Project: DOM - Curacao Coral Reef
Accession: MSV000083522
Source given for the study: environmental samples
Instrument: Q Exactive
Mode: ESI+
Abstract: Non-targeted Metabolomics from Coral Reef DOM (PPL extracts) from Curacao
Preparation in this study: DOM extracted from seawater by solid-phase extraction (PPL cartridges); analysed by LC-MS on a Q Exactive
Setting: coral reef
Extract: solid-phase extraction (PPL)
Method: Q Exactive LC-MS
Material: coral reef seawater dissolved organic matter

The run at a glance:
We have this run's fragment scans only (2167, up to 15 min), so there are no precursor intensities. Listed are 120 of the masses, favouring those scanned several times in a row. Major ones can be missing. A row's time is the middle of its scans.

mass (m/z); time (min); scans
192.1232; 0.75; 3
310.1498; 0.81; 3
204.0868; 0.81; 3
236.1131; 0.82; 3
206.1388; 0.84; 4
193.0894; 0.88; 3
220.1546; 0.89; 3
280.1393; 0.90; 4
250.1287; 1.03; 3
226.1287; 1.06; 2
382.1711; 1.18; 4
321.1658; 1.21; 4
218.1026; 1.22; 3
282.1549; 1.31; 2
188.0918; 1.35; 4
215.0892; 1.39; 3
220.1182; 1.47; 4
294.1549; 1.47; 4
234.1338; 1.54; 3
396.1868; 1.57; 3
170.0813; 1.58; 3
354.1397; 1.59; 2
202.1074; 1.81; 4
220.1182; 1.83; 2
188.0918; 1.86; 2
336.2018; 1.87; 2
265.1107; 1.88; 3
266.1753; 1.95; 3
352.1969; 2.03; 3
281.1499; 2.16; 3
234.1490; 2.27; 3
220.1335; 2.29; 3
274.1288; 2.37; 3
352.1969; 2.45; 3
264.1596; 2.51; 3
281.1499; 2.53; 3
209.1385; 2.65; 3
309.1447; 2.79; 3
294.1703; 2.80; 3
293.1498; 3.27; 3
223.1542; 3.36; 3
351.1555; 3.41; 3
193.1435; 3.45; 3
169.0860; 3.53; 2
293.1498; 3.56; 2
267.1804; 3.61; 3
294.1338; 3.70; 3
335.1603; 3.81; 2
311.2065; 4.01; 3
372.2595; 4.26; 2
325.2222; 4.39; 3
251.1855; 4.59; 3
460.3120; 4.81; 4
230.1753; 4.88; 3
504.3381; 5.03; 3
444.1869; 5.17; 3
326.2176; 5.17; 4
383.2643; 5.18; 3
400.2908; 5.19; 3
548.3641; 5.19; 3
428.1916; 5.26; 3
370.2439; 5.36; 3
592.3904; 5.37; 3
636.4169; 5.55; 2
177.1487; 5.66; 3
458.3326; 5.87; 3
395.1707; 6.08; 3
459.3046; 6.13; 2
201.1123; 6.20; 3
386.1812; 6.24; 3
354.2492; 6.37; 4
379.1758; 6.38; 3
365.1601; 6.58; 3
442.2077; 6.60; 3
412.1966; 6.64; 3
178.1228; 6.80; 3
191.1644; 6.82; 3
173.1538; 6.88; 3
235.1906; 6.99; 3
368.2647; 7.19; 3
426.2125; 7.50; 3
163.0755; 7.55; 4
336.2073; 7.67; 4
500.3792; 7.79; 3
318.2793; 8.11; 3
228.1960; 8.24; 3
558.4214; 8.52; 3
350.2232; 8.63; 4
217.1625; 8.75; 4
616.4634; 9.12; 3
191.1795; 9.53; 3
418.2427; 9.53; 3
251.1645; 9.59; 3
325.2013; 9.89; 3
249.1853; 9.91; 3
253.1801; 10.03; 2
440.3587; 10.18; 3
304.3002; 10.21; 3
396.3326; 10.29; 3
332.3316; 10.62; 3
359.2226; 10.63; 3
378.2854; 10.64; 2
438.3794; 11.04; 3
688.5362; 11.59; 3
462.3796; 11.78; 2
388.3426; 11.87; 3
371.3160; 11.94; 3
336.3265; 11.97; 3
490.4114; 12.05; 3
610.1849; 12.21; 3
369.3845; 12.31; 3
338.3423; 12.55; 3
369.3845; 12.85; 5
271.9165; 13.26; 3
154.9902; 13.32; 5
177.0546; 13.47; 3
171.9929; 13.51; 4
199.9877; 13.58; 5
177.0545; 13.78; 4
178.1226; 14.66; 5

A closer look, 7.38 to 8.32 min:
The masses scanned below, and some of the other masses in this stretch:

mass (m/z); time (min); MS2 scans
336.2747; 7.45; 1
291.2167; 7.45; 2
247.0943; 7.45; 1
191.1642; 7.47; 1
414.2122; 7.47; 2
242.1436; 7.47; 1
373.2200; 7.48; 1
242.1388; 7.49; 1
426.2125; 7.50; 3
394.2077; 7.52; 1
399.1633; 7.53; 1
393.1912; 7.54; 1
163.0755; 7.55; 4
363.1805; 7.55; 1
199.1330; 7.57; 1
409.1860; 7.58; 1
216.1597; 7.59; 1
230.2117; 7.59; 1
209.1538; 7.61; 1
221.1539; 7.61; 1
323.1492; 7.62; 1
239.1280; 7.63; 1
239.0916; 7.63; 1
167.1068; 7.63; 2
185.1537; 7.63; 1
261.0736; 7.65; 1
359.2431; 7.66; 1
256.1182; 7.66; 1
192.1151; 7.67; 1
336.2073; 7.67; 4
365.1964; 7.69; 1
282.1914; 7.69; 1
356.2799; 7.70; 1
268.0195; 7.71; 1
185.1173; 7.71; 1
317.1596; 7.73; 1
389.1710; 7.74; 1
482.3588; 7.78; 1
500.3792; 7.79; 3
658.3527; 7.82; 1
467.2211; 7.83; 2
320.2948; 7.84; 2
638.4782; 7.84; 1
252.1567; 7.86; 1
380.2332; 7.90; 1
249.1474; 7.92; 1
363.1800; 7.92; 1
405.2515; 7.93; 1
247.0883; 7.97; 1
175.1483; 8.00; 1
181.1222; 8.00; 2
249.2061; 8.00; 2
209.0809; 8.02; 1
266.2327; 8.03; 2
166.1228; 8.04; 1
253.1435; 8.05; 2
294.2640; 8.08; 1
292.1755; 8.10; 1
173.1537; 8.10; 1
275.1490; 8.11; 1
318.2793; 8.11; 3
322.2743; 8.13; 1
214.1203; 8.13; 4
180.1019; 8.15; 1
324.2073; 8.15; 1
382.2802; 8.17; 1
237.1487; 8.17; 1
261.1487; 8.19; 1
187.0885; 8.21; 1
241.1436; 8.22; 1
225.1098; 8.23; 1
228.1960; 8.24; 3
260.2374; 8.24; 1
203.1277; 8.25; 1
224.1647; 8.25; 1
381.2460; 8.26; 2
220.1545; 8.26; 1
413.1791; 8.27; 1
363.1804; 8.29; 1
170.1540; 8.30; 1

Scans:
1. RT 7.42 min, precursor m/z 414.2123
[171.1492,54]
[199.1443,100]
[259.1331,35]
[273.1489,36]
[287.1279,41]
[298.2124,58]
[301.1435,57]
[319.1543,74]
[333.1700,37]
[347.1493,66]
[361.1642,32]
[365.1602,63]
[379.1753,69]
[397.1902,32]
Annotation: C20H32NO8+; most likely C20H28O8 as [M+NH4]+. No structure assigned. Estimated probability 0.97.
Fragment ions: 379.1753 = C20H27O7+ (loss of H2O + NH3); 365.1602 = C19H25O7+; 361.1642 = C20H25O6+ (loss of 2 H2O + NH3); 347.1493 = C19H23O6+; 333.1700 = C19H25O5+; 319.1543 = C18H23O5+; 301.1435 = C18H21O4+; 287.1279 = C17H19O4+; 273.1489 = C17H21O3+

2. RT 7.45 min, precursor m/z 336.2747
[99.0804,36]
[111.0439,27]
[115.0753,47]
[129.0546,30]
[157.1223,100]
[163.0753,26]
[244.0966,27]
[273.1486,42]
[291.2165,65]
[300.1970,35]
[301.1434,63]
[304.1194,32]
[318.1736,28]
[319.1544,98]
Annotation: Tentative composition C17H38NO5+. Estimated probability 0.54.
Fragment ions: 291.2165 = C15H31O5+ (loss of C2H7N); 157.1223 = C9H17O2+; 129.0546 = C6H9O3+; 115.0753 = C6H11O2+; 111.0439 = C6H7O2+; 99.0804 = C6H11O+

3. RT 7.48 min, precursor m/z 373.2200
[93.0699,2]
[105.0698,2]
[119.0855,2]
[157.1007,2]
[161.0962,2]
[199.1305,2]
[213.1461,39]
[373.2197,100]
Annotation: Formula candidates: C17H34NaO7+ 0.19.

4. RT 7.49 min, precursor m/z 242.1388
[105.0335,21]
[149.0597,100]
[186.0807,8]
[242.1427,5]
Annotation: [M+NH4]+ of C12H16O4; best candidate, uncertain: 2-(2-methoxyethoxy)ethyl benzoate, COCCOCCOC(=O)c1ccccc1. Estimated probability 0.69. Likely class: Benzene and substituted derivatives.
Fragment ions: 149.0597 = C9H9O2+; 105.0335 = C7H5O+
Structure candidates for C12H16O4 [M+NH4]+, most likely first: 2-(2-methoxyethoxy)ethyl benzoate, COCCOCCOC(=O)c1ccccc1 (0.69); something else (0.31)

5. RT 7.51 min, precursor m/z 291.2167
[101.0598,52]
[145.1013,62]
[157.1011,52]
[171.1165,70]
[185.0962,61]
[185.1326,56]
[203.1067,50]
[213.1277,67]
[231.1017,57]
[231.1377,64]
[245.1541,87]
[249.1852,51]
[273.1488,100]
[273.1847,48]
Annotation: Tentative composition C15H31O5+. A better scan would help confirm this.

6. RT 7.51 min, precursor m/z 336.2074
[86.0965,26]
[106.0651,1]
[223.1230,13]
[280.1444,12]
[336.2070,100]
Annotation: C21H26N3O+; most likely C21H25N3O as [M+H]+. No structure assigned. Estimated probability 0.96.
Fragment ions: 336.2070 = precursor; 280.1444 = C17H18N3O+ (loss of C4H8); 223.1230 = C15H15N2+; 106.0651 = C7H8N+; 86.0965 = C5H12N+

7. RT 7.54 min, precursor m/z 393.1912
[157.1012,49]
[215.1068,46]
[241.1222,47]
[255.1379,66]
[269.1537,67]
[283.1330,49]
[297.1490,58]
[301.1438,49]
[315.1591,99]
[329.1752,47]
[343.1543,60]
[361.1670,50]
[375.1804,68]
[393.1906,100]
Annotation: C21H29O7+; most likely C21H28O7 as [M+H]+. No structure assigned. Estimated probability 0.74.
Fragment ions: 393.1906 = precursor; 375.1804 = C21H27O6+ (loss of H2O); 343.1543 = C20H23O5+; 329.1752 = C20H25O4+ (loss of CH2O2 + H2O); 315.1591 = C19H23O4+ (loss of C2H6O3); 301.1438 = C18H21O4+ (loss of C3H8O3); 297.1490 = C19H21O3+; 283.1330 = C18H19O3+; 269.1537 = C18H21O2+; 255.1379 = C17H19O2+; 241.1222 = C16H17O2+; 215.1068 = C14H15O2+; 157.1012 = C12H13+

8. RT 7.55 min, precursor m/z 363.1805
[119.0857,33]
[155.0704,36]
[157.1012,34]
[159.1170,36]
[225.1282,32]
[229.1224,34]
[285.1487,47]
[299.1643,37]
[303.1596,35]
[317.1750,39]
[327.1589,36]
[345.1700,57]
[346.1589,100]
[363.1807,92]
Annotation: C20H27O6+; most likely C20H26O6 as [M+H]+. No structure assigned. Estimated probability 0.83.
Fragment ions: 363.1807 = precursor; 345.1700 = C20H25O5+ (loss of H2O); 327.1589 = C20H23O4+ (loss of 2 H2O); 317.1750 = C19H25O4+ (loss of CH2O2); 303.1596 = C18H23O4+ (loss of C2H4O2); 299.1643 = C19H23O3+ (loss of CH2O2 + H2O); 285.1487 = C18H21O3+ (loss of C2H6O3); 229.1224 = C15H17O2+; 225.1282 = C16H17O+; 159.1170 = C12H15+; 157.1012 = C12H13+; 155.0704 = C8H11O3+; 119.0857 = C9H11+

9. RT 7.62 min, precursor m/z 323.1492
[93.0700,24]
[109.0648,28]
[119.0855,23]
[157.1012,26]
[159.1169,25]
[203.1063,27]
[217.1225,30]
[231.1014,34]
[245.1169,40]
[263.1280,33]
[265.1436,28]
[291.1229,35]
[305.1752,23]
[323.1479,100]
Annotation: C17H23O6+; most likely C17H22O6 as [M+H]+. No structure assigned. Estimated probability 0.84.
Fragment ions: 323.1479 = precursor; 291.1229 = C16H19O5+ (loss of CH4O); 265.1436 = C15H21O4+ (loss of C2H2O2); 263.1280 = C15H19O4+ (loss of C2H4O2); 245.1169 = C15H17O3+ (loss of C2H6O3); 231.1014 = C14H15O3+ (loss of C3H8O3); 217.1225 = C14H17O2+; 203.1063 = C13H15O2+; 159.1169 = C12H15+; 157.1012 = C12H13+; 119.0855 = C9H11+; 109.0648 = C7H9O+; 93.0700 = C7H9+

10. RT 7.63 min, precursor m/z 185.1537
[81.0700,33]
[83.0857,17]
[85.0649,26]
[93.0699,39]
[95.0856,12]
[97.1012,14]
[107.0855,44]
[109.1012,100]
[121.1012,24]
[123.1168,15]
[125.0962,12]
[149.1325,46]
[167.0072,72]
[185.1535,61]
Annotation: C11H21O2+; most likely C11H20O2 as [M+H]+. No structure assigned. Estimated probability 0.88.
Fragment ions: 185.1535 = precursor; 149.1325 = C11H17+ (loss of 2 H2O); 125.0962 = C8H13O+ (loss of C3H8O); 123.1168 = C9H15+ (loss of C2H6O2); 121.1012 = C9H13+; 109.1012 = C8H13+ (loss of C3H8O2); 107.0855 = C8H11+; 97.1012 = C7H13+ (loss of C4H8O2); 95.0856 = C7H11+ (loss of C4H10O2); 93.0699 = C7H9+; 85.0649 = C5H9O+; 83.0857 = C6H11+; 81.0700 = C6H9+

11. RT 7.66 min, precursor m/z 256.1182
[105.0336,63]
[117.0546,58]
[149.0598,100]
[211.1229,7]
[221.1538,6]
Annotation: Ion formula C12H18NO5+; adduct and structure open. Estimated probability 1.00. Likely class: Benzene and substituted derivatives.
Fragment ions: 149.0598 = C9H9O2+; 117.0546 = C5H9O3+; 105.0336 = C7H5O+

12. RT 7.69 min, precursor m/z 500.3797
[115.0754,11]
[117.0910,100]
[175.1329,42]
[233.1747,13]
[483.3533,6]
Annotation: [M+NH4]+ of C24H50O9, probably PPG (8), CC(O)COC(C)COC(C)COC(C)COC(C)COC(C)COC(C)COC(C)CO. Estimated probability 0.77. Likely class: Organooxygen compounds.
Fragment ions: 483.3533 = C24H51O9+ (loss of NH3); 233.1747 = C12H25O4+; 175.1329 = C9H19O3+; 117.0910 = C6H13O2+; 115.0754 = C6H11O2+
Structure candidates for C24H50O9 [M+NH4]+, most likely first: PPG (8), CC(O)COC(C)COC(C)COC(C)COC(C)COC(C)COC(C)COC(C)CO (0.77); OCCCOCCCOCCCOCCCOCCCOCCCOCCCOCCCO (0.05); CC(O)COC(C)COC(C)COC(C)COCC(C)OCC(C)OCC(C)OCC(C)O (0.04); something else (0.14)

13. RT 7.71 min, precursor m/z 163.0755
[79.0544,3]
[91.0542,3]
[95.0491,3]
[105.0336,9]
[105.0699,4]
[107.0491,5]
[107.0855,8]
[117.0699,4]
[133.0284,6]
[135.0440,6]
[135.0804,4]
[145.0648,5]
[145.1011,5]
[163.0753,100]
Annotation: Ion formula C10H11O2+; adduct and structure open. A better scan would help confirm this. Estimated probability 0.98.
Fragment ions: 163.0753 = precursor; 145.0648 = C10H9O+ (loss of H2O); 135.0804 = C9H11O+ (loss of CO); 135.0440 = C8H7O2+ (loss of C2H4); 133.0284 = C8H5O2+ (loss of C2H6); 117.0699 = C9H9+ (loss of CH2O2); 107.0855 = C8H11+ (loss of C2O2); 107.0491 = C7H7O+ (loss of C3H4O); 105.0699 = C8H9+ (loss of C2H2O2); 105.0336 = C7H5O+ (loss of C3H6O); 95.0491 = C6H7O+ (loss of C4H4O); 91.0542 = C7H7+ (loss of C3H4O2); 79.0544 = C6H7+ (loss of C4H4O2)

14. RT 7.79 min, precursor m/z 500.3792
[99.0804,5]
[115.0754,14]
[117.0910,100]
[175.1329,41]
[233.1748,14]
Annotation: [M+NH4]+ of C24H50O9, probably PPG (8), CC(O)COC(C)COC(C)COC(C)COC(C)COC(C)COC(C)COC(C)CO. Estimated probability 0.77. Likely class: Organooxygen compounds.
Fragment ions: 233.1748 = C12H25O4+; 175.1329 = C9H19O3+; 117.0910 = C6H13O2+; 115.0754 = C6H11O2+; 99.0804 = C6H11O+
Structure candidates for C24H50O9 [M+NH4]+, most likely first: PPG (8), CC(O)COC(C)COC(C)COC(C)COC(C)COC(C)COC(C)COC(C)CO (0.77); OCCCOCCCOCCCOCCCOCCCOCCCOCCCOCCCO (0.05); CC(O)COC(C)COC(C)COC(C)COCC(C)OCC(C)OCC(C)OCC(C)O (0.04); something else (0.14)

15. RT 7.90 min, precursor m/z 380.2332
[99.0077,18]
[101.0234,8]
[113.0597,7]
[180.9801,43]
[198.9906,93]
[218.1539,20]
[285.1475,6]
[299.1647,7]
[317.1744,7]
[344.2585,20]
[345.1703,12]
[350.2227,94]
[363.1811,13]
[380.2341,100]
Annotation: Precursor loses CH2O to 350.2227. Low-mass fragments fit 113.0597 C6H9O2+, 101.0234 C4H5O3+, 99.0077 C4H3O3+.

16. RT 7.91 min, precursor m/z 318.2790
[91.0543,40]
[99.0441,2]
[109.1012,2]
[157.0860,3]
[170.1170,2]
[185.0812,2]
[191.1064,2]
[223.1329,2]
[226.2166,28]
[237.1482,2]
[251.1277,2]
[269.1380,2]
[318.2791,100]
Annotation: C21H36NO+; most likely C21H36NO as [M]+. No structure assigned. Estimated probability 0.90.
Fragment ions: 318.2791 = precursor; 226.2166 = C14H28NO+ (loss of C7H8); 109.1012 = C8H13+; 91.0543 = C7H7+
Structure candidates for C21H36NO [M]+, most likely first: CC(=O)CCCCCCCCCC[N+](C)(C)Cc1ccccc1 (in silico) (0.18); something else (0.82)

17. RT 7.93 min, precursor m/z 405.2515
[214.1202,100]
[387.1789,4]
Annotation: Ion formula C24H34N2NaO2+; adduct and structure open. Estimated probability 0.91.
Fragment ions: 214.1202 = C12H17NNaO+

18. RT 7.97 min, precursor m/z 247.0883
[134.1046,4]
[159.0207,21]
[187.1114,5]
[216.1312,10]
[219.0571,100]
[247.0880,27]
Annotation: Formula candidates: C14H16O2P+ 0.38. Precursor loses C2H4 to 219.0571.

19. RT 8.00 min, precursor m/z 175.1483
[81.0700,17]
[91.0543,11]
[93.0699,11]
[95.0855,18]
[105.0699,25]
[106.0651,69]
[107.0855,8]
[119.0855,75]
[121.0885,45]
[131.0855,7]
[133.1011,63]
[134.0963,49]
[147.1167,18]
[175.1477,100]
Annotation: Ion formula C13H19+; adduct and structure open. Estimated probability 0.96.
Fragment ions: 175.1477 = precursor; 147.1167 = C11H15+ (loss of C2H4); 133.1011 = C10H13+ (loss of C3H6); 131.0855 = C10H11+ (loss of C3H8); 119.0855 = C9H11+ (loss of C4H8); 107.0855 = C8H11+ (loss of C5H8); 105.0699 = C8H9+ (loss of C5H10); 95.0855 = C7H11+ (loss of C6H8); 93.0699 = C7H9+ (loss of C6H10); 91.0543 = C7H7+ (loss of C6H12); 81.0700 = C6H9+ (loss of C7H10)

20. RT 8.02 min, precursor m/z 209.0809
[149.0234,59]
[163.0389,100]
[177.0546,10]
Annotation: Ion formula C11H13O4+; adduct and structure open. Estimated probability 1.00. Likely class: Benzene and substituted derivatives.
Fragment ions: 177.0546 = C10H9O3+ (loss of CH4O); 163.0389 = C9H7O3+ (loss of C2H6O); 149.0234 = C8H5O3+ (loss of C3H8O)

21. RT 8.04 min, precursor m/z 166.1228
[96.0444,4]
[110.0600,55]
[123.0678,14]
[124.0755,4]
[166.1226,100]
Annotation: Ion formula C10H16NO+; adduct and structure open. Estimated probability 1.00.
Fragment ions: 166.1226 = precursor; 124.0755 = C7H10NO+ (loss of C3H6); 123.0678 = C7H9NO+•; 110.0600 = C6H8NO+ (loss of C4H8); 96.0444 = C5H6NO+ (loss of C5H10)

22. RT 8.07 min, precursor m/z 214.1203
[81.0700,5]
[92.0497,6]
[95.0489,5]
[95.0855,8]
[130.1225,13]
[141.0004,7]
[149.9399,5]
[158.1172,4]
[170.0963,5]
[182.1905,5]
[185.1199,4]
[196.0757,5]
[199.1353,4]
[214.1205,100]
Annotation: Tentative composition C12H17NNaO+. A better scan would help confirm this.

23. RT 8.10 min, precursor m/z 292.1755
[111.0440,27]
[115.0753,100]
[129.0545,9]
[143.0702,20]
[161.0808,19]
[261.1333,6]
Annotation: Ion formula C13H26NO6+; adduct and structure open. Estimated probability 1.00.
Fragment ions: 261.1333 = C12H21O6+ (loss of CH5N); 161.0808 = C7H13O4+; 143.0702 = C7H11O3+; 129.0545 = C6H9O3+; 115.0753 = C6H11O2+; 111.0440 = C6H7O2+

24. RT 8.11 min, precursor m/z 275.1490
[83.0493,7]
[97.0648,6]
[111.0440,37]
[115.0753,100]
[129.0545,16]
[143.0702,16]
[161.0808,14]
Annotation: C13H23O6+; most likely C13H22O6 as [M+H]+. No structure assigned. Estimated probability 0.78.
Fragment ions: 161.0808 = C7H13O4+; 143.0702 = C7H11O3+; 129.0545 = C6H9O3+; 115.0753 = C6H11O2+; 111.0440 = C6H7O2+; 97.0648 = C6H9O+; 83.0493 = C5H7O+

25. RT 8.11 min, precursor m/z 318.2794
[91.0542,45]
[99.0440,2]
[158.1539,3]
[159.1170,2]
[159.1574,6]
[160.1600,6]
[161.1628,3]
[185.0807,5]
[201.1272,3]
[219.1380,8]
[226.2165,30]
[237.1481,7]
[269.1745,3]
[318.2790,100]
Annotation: C21H36NO+; most likely C21H36NO as [M]+. No structure assigned. Estimated probability 0.82.
Fragment ions: 318.2790 = precursor; 226.2165 = C14H28NO+ (loss of C7H8); 159.1170 = C12H15+; 158.1539 = C9H20NO+; 91.0542 = C7H7+
Structure candidates for C21H36NO [M]+, most likely first: CC(=O)CCCCCCCCCC[N+](C)(C)Cc1ccccc1 (in silico) (0.10); something else (0.90)

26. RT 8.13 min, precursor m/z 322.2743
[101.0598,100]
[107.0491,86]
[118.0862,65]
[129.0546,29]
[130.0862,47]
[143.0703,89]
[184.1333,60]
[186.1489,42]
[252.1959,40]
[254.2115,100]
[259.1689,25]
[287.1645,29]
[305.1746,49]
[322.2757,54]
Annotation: Ion formula C20H36NO2+; adduct and structure open. Estimated probability 0.98.
Fragment ions: 322.2757 = precursor; 254.2115 = C15H28NO2+ (loss of C5H8); 252.1959 = C15H26NO2+ (loss of C5H10); 186.1489 = C10H20NO2+; 184.1333 = C10H18NO2+; 130.0862 = C6H12NO2+; 118.0862 = C5H12NO2+; 107.0491 = C7H7O+; 101.0598 = C5H9O2+

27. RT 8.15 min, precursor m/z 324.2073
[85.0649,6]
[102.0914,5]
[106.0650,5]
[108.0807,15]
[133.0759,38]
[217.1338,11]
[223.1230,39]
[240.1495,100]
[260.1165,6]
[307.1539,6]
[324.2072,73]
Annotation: C20H26N3O+; most likely C20H25N3O as [M+H]+. No structure assigned. Estimated probability 0.97. Likely class: Benzene and substituted derivatives.
Fragment ions: 324.2072 = precursor; 240.1495 = C15H18N3+ (loss of C5H8O); 223.1230 = C15H15N2+; 217.1338 = C13H17N2O+; 133.0759 = C8H9N2+; 108.0807 = C7H10N+; 106.0650 = C7H8N+; 102.0914 = C5H12NO+; 85.0649 = C5H9O+

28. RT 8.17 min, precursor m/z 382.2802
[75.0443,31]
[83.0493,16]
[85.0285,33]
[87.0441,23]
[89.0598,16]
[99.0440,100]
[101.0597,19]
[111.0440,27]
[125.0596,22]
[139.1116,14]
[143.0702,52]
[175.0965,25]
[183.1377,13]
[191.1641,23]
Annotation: C18H40NO7+; most likely C18H36O7 as [M+NH4]+. No structure assigned. Estimated probability 0.89.
Fragment ions: 191.1641 = C10H23O3+; 183.1377 = C11H19O2+; 175.0965 = C8H15O4+; 143.0702 = C7H11O3+; 139.1116 = C9H15O+; 125.0596 = C7H9O2+; 111.0440 = C6H7O2+; 101.0597 = C5H9O2+; 99.0440 = C5H7O2+; 89.0598 = C4H9O2+; 87.0441 = C4H7O2+; 85.0285 = C4H5O2+; 83.0493 = C5H7O+; 75.0443 = C3H7O2+

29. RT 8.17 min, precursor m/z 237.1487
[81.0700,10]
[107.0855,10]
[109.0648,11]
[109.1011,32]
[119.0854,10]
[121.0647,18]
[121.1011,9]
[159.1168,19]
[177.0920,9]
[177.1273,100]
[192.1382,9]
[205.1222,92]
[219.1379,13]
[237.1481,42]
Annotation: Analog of Methyl jasmonate (CCC=CCC1C(=O)CCC1CC(=O)OC); mass difference +12.0000, +C. (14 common, 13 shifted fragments) Likely C14H20O3, observed as [M+H]+. The scaffold is a hypothesis.
Fragment ions: 237.1481 = precursor; 219.1379 = C14H19O2+ (loss of H2O); 205.1222 = C13H17O2+ (loss of CH4O); 177.1273 = C12H17O+ (loss of C2H4O2); 177.0920 = C11H13O2+ (loss of C3H8O); 159.1168 = C12H15+ (loss of C2H6O3); 121.1011 = C9H13+; 121.0647 = C8H9O+; 119.0854 = C9H11+; 109.1011 = C8H13+; 109.0648 = C7H9O+; 107.0855 = C8H11+; 81.0700 = C6H9+

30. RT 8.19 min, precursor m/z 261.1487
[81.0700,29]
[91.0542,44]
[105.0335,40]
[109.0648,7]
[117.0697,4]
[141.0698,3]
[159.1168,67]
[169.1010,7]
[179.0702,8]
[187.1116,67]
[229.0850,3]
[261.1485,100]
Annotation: Ion formula C16H21O3+; adduct and structure open. Estimated probability 0.99.
Fragment ions: 261.1485 = precursor; 187.1116 = C13H15O+ (loss of C3H6O2); 179.0702 = C10H11O3+ (loss of C6H10); 169.1010 = C13H13+ (loss of C3H8O3); 159.1168 = C12H15+; 141.0698 = C11H9+; 117.0697 = C9H9+; 109.0648 = C7H9O+; 105.0335 = C7H5O+; 91.0542 = C7H7+; 81.0700 = C6H9+

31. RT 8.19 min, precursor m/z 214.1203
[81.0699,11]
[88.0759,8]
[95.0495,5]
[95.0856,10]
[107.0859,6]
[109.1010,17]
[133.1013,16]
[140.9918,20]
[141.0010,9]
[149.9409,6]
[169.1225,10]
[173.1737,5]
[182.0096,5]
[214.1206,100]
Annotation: Low-mass fragments fit 169.1225 C10H17O2+, 133.1013 C10H13+, 109.1010 C8H13+, 107.0859 C8H11+, 95.0856 C7H11+, 95.0495 C6H7O+, 88.0759 C4H10NO+, 81.0699 C6H9+.

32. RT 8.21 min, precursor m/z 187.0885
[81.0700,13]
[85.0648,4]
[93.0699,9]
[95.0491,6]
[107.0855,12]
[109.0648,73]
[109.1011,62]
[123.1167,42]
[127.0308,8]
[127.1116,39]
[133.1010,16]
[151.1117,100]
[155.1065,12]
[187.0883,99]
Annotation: Ion formula C10H16ClO+; adduct and structure open. Estimated probability 0.99.
Fragment ions: 187.0883 = precursor; 151.1117 = C10H15O+ (loss of HCl); 133.1010 = C10H13+; 127.1116 = C8H15O+ (loss of C2HCl); 127.0308 = C7H8Cl+ (loss of C3H8O); 123.1167 = C9H15+ (loss of CHClO); 109.1011 = C8H13+ (loss of C2H3ClO); 109.0648 = C7H9O+ (loss of C3H7Cl); 107.0855 = C8H11+ (loss of C2H5ClO); 95.0491 = C6H7O+ (loss of C4H9Cl); 93.0699 = C7H9+ (loss of C3H7ClO); 85.0648 = C5H9O+; 81.0700 = C6H9+

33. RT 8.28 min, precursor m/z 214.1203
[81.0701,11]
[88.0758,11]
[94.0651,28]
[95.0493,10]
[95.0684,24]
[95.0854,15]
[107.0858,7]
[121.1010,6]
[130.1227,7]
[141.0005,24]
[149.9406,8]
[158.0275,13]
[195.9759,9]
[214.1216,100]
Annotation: Low-mass fragments fit 130.1227 C7H16NO+, 121.1010 C9H13+, 107.0858 C8H11+, 95.0854 C7H11+, 95.0493 C6H7O+, 94.0651 C6H8N+, 88.0758 C4H10NO+, 81.0701 C6H9+.

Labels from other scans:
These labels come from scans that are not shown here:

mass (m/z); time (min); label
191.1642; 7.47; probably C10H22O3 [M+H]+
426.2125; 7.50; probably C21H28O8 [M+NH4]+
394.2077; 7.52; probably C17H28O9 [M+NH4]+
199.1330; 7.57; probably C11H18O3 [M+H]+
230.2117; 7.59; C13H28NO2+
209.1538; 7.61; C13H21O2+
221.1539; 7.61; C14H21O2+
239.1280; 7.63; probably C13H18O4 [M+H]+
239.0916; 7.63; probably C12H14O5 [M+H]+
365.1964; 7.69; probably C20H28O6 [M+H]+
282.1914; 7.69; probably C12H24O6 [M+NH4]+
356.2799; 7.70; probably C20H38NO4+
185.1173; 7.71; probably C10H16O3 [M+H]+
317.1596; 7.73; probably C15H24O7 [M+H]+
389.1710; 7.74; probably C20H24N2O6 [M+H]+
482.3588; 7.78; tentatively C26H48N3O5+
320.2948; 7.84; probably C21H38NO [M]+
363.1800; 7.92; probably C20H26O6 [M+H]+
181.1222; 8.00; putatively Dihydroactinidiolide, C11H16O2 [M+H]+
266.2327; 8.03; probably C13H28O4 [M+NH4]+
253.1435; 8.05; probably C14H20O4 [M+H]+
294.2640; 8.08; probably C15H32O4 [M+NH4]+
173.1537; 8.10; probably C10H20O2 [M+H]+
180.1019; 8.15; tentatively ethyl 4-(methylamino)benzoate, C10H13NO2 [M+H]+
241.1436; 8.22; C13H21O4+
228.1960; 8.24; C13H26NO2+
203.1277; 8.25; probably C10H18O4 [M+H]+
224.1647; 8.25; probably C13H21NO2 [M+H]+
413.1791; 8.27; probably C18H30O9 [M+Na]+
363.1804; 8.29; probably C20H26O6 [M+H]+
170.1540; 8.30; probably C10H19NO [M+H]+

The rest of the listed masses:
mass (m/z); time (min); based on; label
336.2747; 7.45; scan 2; tentatively C17H38NO5+
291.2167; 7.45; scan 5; tentatively C15H31O5+
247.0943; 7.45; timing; probably [M+Na]+ of the molecule that gives 242.1388 (tentatively 2-(2-methoxyethoxy)ethyl benzoate), usually a lab contaminant
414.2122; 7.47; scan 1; probably C20H28O8 [M+NH4]+
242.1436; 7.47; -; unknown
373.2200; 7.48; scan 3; unknown
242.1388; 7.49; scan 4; tentatively 2-(2-methoxyethoxy)ethyl benzoate, C12H16O4 [M+NH4]+, usually a lab contaminant
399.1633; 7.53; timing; probably [M+Na]+ of the molecule that gives 394.2077 (C17H28O9)
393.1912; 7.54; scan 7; probably C21H28O7 [M+H]+
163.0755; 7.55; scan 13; probably C10H11O2+
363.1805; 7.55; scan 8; probably C20H26O6 [M+H]+
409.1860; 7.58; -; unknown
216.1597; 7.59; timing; probably [M+NH4]+ of the molecule that gives 199.1330 (C11H18O3)
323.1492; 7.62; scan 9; probably C17H22O6 [M+H]+
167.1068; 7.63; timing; probably [M+H-H2O]+ of the molecule that gives 185.1173 (C10H16O3)
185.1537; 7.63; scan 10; probably C11H20O2 [M+H]+
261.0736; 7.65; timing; probably [M+Na]+ of the molecule that gives 239.0916 (C12H14O5)
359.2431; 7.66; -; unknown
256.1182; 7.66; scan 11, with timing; probably [M+NH4]+ of the molecule that gives 239.0916 (C12H14O5)
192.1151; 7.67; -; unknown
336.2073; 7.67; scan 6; probably C21H25N3O [M+H]+
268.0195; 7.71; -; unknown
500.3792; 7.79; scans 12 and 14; likely PPG (8), C24H50O9 [M+NH4]+, usually a lab contaminant
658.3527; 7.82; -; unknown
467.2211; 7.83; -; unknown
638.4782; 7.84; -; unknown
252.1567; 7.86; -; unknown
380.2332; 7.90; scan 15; unknown
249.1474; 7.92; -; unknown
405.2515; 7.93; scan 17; C24H34N2NaO2+
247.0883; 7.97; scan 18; unknown
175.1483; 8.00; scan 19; C13H19+
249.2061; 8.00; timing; probably [M+H]+ of the molecule that gives 266.2327 (C13H28O4)
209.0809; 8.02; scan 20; C11H13O4+
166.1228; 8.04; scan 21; C10H16NO+
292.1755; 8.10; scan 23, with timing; probably [M+NH4]+ of the molecule that gives 275.1490 (C13H22O6)
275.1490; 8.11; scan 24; probably C13H22O6 [M+H]+
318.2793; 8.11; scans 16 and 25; probably C21H36NO [M]+
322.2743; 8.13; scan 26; C20H36NO2+
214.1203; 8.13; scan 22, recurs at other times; tentatively C12H17NNaO+ (perhaps background, or a peak's tail)
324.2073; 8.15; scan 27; probably C20H25N3O [M+H]+
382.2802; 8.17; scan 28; probably C18H36O7 [M+NH4]+
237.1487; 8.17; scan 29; probably C14H20O3 [M+H]+
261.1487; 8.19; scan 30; C16H21O3+
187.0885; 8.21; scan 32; C10H16ClO+
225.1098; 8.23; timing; probably [M+Na]+ of the molecule that gives 203.1277 (C10H18O4)
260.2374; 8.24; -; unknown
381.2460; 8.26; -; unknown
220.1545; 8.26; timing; probably [M+NH4]+ of the molecule that gives 203.1277 (C10H18O4)

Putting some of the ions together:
- At 7.49 min, 2 masses probably come from one molecule, tentatively 2-(2-methoxyethoxy)ethyl benzoate (C12H16O4), usually a lab contaminant: 242.1388 [M+NH4]+ and 247.0943 [M+Na]+.
- At 7.52 min, 2 masses probably come from one molecule, C17H28O9: 394.2077 [M+NH4]+ and 399.1633 [M+Na]+.
- At 7.57 min, 2 masses probably come from one molecule, C11H18O3: 199.1330 [M+H]+ and 216.1597 [M+NH4]+.
- At 7.63 min, 3 masses probably come from one molecule, C12H14O5: 239.0916 [M+H]+, 261.0736 [M+Na]+ and 256.1182 [M+NH4]+.
- At 7.71 min, 2 masses probably come from one molecule, C10H16O3: 185.1173 [M+H]+ and 167.1068 [M+H-H2O]+.
- At 8.03 min, 2 masses probably come from one molecule, C13H28O4: 266.2327 [M+NH4]+ and 249.2061 [M+H]+.
- At 8.11 min, 2 masses probably come from one molecule, C13H22O6: 275.1490 [M+H]+ and 292.1755 [M+NH4]+.
- At 8.25 min, 3 masses probably come from one molecule, C10H18O4: 203.1277 [M+H]+, 225.1098 [M+Na]+ and 220.1545 [M+NH4]+.